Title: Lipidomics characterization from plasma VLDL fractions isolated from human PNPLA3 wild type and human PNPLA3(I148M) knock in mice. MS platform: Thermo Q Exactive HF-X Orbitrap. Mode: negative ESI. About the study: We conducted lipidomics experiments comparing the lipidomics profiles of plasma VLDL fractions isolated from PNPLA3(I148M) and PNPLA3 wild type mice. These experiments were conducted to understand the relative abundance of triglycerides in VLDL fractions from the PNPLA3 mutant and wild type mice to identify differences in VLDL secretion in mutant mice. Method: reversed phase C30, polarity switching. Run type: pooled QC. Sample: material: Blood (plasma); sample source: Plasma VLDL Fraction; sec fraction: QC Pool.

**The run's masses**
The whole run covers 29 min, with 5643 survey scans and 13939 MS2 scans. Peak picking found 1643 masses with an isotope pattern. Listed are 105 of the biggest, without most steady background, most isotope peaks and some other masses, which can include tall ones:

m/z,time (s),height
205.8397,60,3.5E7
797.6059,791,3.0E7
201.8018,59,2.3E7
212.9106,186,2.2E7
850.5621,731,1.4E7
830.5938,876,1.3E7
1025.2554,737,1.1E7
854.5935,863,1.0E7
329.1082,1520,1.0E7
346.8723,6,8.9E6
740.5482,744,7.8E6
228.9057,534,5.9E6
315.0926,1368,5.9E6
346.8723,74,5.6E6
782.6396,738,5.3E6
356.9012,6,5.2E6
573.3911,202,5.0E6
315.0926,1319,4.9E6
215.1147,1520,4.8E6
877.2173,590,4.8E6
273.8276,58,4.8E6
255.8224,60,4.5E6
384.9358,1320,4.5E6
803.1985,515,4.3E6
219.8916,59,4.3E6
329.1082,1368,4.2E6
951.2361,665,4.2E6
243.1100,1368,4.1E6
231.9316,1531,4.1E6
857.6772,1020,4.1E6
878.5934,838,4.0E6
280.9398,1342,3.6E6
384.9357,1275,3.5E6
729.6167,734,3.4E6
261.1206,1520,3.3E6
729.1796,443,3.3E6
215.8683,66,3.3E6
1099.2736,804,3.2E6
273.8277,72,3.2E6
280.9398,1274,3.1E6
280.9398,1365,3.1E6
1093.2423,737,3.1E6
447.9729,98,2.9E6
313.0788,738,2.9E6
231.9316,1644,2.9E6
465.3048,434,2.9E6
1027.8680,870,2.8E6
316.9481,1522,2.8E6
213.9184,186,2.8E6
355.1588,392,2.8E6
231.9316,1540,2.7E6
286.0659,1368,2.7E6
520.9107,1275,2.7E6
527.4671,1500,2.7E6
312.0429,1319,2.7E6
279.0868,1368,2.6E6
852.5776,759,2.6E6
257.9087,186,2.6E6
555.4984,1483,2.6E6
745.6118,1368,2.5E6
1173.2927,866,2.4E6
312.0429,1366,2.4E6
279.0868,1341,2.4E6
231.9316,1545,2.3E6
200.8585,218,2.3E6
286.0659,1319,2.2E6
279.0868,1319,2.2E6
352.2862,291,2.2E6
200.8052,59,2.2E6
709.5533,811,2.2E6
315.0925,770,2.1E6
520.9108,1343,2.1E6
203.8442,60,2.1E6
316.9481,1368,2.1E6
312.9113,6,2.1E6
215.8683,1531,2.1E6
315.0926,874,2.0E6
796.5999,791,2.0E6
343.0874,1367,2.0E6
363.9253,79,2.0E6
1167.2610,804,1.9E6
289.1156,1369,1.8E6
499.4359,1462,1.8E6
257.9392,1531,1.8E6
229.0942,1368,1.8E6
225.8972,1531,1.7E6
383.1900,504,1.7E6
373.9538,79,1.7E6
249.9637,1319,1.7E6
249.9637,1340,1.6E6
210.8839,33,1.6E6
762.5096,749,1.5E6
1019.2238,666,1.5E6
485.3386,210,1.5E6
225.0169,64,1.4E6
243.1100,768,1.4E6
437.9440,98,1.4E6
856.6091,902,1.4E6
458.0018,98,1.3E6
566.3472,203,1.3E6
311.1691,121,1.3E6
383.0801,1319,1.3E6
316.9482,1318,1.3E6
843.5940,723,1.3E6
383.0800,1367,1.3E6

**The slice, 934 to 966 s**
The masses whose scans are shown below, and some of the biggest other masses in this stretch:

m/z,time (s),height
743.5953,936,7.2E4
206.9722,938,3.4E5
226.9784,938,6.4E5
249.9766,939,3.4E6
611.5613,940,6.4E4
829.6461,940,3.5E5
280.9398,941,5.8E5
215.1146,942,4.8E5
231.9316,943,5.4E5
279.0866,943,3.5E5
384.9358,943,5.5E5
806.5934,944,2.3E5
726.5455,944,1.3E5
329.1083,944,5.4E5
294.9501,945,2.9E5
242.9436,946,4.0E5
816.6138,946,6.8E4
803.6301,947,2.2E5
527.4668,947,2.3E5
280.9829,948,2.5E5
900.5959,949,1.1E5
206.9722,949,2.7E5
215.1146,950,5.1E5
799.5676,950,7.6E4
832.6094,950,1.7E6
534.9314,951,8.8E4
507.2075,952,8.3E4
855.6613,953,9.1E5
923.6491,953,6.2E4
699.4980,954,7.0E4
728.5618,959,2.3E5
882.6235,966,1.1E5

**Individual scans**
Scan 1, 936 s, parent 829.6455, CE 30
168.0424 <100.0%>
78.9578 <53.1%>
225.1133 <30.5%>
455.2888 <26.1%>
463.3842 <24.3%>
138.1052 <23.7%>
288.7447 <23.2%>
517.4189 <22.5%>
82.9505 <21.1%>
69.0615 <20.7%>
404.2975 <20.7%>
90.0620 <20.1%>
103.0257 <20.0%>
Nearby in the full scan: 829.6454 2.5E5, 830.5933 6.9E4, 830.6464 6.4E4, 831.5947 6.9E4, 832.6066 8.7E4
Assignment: Tentative composition C46H90N2O8P-. A better scan would help confirm this.

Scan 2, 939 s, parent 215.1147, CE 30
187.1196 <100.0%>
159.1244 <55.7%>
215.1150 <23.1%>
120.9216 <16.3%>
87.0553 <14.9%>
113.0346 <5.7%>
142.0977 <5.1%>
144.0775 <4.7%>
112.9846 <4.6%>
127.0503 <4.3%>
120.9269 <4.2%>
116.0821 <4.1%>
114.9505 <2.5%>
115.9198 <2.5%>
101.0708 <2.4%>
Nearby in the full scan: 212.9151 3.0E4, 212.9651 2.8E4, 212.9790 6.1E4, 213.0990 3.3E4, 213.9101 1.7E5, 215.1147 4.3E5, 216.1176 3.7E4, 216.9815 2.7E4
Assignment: C8H15N4O3-; most likely C8H16N4O3 as [M-H]-. No structure assigned. Class: Carboxylic acids and derivatives.
Chance of each structure for C8H16N4O3 [M-H]-:
NCCN(C=O)CC(=O)NCCNC=O (in silico) 5%
O=CNCCNCC(=O)NCCNC=O (in silico) 5%
not listed 90%
Peak formulas, by exact mass:
215.1150 C8H15N4O3- precursor
187.1196 C7H15N4O2-
159.1244 C6H15N4O-
144.0775 C5H10N3O2-
142.0977 C6H12N3O-
127.0503 C5H7N2O2-
116.0821 C4H10N3O-
113.0346 C4H5N2O2-

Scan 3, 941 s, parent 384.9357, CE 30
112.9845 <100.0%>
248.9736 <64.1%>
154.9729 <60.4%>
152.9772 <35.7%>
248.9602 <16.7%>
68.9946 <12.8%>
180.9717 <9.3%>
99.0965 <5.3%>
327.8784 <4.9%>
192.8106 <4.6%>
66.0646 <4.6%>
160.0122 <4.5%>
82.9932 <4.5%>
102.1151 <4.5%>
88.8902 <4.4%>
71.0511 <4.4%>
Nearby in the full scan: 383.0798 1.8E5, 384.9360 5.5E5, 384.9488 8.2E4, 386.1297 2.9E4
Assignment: Reads as inorganic or metal-containing ion.

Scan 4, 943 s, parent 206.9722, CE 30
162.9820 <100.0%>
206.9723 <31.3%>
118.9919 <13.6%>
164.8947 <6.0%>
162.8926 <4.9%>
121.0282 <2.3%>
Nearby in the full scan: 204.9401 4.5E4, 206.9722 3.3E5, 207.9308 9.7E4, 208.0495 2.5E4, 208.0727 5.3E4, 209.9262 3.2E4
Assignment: Reads as inorganic or metal-containing ion.

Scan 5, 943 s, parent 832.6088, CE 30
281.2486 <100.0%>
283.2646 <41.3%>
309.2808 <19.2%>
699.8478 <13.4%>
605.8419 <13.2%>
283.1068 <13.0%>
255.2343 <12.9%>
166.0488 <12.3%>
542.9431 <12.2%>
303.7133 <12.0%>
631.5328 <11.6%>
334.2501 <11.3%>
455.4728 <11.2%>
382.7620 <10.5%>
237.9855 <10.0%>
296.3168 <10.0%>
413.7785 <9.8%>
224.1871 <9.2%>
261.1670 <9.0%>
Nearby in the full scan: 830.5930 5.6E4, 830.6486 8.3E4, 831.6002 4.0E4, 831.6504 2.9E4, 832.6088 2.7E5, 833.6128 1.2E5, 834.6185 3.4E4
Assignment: Likely the lipid PC 36:1 (C44H86NO8P, [M+HCOO]-).
Peak formulas, by exact mass:
334.2501 C17H37NO3P-
309.2808 C20H37O2-
283.2646 C18H35O2-
283.1068 C13H17NO6-•
281.2486 C18H33O2-

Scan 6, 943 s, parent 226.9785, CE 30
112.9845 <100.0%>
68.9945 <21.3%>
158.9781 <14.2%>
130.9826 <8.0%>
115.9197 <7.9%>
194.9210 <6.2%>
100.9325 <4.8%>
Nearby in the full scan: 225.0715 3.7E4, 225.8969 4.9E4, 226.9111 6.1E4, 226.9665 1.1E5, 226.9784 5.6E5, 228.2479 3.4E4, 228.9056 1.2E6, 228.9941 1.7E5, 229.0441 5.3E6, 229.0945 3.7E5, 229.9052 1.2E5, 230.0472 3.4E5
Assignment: Reads as inorganic or metal-containing ion.

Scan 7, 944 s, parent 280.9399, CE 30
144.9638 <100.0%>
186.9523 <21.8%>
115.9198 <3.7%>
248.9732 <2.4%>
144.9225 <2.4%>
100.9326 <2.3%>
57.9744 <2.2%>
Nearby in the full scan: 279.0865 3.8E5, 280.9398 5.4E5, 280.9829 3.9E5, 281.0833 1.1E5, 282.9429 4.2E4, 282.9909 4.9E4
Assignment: Reads as inorganic or metal-containing ion.

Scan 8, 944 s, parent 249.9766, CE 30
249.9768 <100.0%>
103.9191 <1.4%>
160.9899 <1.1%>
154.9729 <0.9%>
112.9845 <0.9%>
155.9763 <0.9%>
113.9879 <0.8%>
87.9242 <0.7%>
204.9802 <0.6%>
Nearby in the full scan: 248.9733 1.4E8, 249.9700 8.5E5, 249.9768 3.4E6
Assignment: Reads as inorganic or metal-containing ion.

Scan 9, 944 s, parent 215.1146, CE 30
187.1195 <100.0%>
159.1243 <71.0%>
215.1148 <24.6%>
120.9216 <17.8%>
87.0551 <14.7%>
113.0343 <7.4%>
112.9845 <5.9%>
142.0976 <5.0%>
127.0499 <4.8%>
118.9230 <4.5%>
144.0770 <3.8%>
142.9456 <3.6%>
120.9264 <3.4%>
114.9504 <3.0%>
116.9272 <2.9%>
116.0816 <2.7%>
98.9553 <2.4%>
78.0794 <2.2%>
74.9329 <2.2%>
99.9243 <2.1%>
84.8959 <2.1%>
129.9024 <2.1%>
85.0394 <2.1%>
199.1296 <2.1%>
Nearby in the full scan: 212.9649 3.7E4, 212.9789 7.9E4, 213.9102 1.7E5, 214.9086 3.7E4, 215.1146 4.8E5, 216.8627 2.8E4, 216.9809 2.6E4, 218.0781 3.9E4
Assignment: C8H15N4O3-; most likely C8H16N4O3 as [M-H]-. No structure assigned. Class: Carboxylic acids and derivatives.
Chance of each structure for C8H16N4O3 [M-H]-:
NCCN(C=O)CC(=O)NCCNC=O (in silico) 5%
O=CNCCNCC(=O)NCCNC=O (in silico) 5%
not listed 90%
Peak formulas, by exact mass:
215.1148 C8H15N4O3- precursor
187.1195 C7H15N4O2-
159.1243 C6H15N4O-
142.0976 C6H12N3O-

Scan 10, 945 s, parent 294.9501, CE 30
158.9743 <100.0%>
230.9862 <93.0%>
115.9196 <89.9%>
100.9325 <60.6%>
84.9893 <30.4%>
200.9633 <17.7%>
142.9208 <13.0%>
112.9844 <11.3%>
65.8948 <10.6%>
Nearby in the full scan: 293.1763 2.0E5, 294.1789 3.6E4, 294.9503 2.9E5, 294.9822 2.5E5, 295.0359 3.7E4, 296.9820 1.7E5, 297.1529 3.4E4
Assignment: Reads as inorganic or metal-containing ion.

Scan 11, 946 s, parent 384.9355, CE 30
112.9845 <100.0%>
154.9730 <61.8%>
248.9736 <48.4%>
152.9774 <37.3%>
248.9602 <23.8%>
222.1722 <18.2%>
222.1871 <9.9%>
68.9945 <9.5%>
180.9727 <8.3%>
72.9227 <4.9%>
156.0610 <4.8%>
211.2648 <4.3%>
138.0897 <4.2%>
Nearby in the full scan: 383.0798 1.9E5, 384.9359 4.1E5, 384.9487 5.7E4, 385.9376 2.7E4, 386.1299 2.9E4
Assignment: Reads as inorganic or metal-containing ion.

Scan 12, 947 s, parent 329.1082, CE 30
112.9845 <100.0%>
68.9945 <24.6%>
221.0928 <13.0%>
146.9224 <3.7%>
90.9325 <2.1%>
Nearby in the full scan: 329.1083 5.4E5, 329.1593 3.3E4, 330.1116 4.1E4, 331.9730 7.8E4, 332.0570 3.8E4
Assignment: C10H16F3N4O5-; most likely C8H16N4O3 as [M+CF3COO]-. No structure assigned. Class: Carboxylic acids and derivatives. Another ion of the same compound would help confirm this.
Peak formulas, by exact mass:
112.9845 C2F3O2-

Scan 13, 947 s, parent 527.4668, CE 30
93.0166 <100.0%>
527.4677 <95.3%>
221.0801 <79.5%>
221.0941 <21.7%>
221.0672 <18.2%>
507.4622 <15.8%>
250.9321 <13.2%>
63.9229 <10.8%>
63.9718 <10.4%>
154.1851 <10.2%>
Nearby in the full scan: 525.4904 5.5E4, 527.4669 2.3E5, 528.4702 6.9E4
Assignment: Ion formula C32H63O5-; adduct and structure open. Another ion of the same compound would help confirm this. Much of the strong signal is not assigned to this ion.

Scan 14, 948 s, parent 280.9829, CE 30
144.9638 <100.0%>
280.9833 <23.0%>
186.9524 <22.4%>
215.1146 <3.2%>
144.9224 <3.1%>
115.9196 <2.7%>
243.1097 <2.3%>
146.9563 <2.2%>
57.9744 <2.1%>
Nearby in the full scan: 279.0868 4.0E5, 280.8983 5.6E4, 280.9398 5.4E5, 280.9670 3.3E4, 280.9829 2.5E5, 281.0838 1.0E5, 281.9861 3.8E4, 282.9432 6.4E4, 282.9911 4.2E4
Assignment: Reads as inorganic or metal-containing ion. The spectrum may be mixed.

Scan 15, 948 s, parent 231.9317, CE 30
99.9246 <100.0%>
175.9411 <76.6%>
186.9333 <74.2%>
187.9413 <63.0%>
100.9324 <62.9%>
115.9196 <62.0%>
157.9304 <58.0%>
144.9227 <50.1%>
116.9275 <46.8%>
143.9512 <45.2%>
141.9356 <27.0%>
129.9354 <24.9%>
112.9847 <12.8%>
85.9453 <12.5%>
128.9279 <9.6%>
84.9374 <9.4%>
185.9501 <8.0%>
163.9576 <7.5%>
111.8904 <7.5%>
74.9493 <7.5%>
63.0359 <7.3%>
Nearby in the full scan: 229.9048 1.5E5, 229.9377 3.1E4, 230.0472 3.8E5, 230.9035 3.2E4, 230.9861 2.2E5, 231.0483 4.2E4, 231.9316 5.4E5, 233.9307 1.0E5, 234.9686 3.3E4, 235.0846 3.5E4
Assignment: Reads as inorganic or metal-containing ion.

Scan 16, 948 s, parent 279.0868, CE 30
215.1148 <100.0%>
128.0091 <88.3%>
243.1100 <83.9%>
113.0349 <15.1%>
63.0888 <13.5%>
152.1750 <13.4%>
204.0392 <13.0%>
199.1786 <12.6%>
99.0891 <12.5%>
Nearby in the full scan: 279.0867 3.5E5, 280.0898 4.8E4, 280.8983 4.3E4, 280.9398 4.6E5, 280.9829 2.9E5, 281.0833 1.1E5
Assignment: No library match. No formula scored well. Losses from the precursor: HCl to 243.1100.

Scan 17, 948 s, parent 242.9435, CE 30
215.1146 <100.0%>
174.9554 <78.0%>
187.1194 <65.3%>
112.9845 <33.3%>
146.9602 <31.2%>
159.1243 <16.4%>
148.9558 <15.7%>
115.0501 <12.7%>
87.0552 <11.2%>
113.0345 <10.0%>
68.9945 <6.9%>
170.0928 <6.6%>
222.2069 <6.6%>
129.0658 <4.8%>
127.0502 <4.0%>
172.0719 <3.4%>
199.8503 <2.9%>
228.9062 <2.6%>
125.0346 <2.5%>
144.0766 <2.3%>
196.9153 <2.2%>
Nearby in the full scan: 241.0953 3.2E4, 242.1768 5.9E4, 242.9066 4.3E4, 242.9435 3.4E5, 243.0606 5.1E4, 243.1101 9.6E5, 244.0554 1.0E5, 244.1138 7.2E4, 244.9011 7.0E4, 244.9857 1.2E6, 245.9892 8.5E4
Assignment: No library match. No formula scored well. The spectrum may be mixed.

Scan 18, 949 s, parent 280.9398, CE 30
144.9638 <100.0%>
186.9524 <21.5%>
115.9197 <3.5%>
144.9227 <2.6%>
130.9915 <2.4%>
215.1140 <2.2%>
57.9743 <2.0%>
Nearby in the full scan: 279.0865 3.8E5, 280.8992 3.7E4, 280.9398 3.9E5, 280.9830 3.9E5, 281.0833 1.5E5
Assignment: Reads as inorganic or metal-containing ion. The spectrum may be mixed.

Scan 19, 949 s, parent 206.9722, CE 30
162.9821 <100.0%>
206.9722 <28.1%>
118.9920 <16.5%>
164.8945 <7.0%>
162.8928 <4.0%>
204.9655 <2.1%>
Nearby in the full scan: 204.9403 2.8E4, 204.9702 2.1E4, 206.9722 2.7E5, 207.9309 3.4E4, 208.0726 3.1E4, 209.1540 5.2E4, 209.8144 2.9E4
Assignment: Reads as inorganic or metal-containing ion.

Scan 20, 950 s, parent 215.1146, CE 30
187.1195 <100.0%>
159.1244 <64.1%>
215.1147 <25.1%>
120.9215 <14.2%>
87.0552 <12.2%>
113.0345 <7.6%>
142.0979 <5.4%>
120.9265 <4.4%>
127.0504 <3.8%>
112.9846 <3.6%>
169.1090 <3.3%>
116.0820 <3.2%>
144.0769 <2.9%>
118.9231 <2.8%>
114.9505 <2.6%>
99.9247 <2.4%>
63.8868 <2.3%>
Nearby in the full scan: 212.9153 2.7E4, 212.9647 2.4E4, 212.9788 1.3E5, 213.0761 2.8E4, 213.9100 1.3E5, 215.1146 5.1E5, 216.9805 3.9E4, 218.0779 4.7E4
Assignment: C8H15N4O3-; most likely C8H16N4O3 as [M-H]-. No structure assigned. Class: Carboxylic acids and derivatives.
Chance of each structure for C8H16N4O3 [M-H]-:
NCCN(C=O)CC(=O)NCCNC=O (in silico) 5%
O=CNCCNCC(=O)NCCNC=O (in silico) 5%
not listed 90%
Peak formulas, by exact mass:
215.1147 C8H15N4O3- precursor
187.1195 C7H15N4O2-
159.1244 C6H15N4O-
142.0979 C6H12N3O-
113.0345 C4H5N2O2-

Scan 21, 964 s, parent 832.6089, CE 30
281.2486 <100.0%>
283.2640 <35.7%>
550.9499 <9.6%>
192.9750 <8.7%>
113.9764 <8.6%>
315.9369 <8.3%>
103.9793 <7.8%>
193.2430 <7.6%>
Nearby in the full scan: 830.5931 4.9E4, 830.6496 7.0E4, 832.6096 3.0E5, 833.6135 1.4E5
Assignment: Tentative composition C45H87NO10P-.
Peak formulas, by exact mass:
283.2640 C18H35O2-
281.2486 C18H33O2-

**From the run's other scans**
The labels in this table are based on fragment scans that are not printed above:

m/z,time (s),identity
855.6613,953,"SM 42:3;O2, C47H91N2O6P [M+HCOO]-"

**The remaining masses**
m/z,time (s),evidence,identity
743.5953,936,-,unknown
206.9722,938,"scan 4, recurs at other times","probably an inorganic or metal-containing ion (perhaps background, or a peak's tail)"
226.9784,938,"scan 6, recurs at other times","probably an inorganic or metal-containing ion (perhaps background, or a peak's tail)"
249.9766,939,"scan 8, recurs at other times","probably an inorganic or metal-containing ion (perhaps background, or a peak's tail)"
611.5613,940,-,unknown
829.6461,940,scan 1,tentatively C46H90N2O8P-
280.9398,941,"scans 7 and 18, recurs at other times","probably an inorganic or metal-containing ion (perhaps background, or a peak's tail)"
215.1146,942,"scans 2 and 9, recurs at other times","probably C8H16N4O3 [M-H]- (perhaps background, or a peak's tail)"
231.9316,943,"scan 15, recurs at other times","probably an inorganic or metal-containing ion (perhaps background, or a peak's tail)"
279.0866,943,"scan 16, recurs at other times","unknown (perhaps background, or a peak's tail)"
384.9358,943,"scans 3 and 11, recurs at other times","probably an inorganic or metal-containing ion (perhaps background, or a peak's tail)"
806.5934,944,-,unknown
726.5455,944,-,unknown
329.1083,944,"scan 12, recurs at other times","probably C8H16N4O3 [M+CF3COO]- (perhaps background, or a peak's tail)"
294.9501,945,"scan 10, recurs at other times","probably an inorganic or metal-containing ion (perhaps background, or a peak's tail)"
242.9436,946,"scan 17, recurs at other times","unknown (perhaps background, or a peak's tail)"
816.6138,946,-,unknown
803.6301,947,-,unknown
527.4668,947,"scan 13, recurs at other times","probably C32H63O5- (the spectrum may be mixed) (perhaps background, or a peak's tail)"
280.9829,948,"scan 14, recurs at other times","probably an inorganic or metal-containing ion (perhaps background, or a peak's tail)"
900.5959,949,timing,probably [M+HCOO+HCOONa]- of the molecule that gives 832.6094 (likely PC 36:1)
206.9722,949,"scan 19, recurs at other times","probably an inorganic or metal-containing ion (perhaps background, or a peak's tail)"
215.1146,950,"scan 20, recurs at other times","probably C8H16N4O3 [M-H]- (perhaps background, or a peak's tail)"
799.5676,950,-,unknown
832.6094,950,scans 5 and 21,"likely PC 36:1, C44H86NO8P [M+HCOO]-"
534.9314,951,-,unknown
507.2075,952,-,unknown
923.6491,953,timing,probably [M+HCOO+HCOONa]- of the molecule that gives 855.6613 (SM 42:3;O2)
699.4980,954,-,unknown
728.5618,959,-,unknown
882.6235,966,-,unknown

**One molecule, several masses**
- At 950 s, 2 masses probably come from one molecule, likely PC 36:1 (C44H86NO8P): 832.6094 [M+HCOO]- and 900.5959 [M+HCOO+HCOONa]-.
- At 953 s, 2 masses probably come from one molecule, SM 42:3;O2 (C47H91N2O6P): 855.6613 [M+HCOO]- and 923.6491 [M+HCOO+HCOONa]-.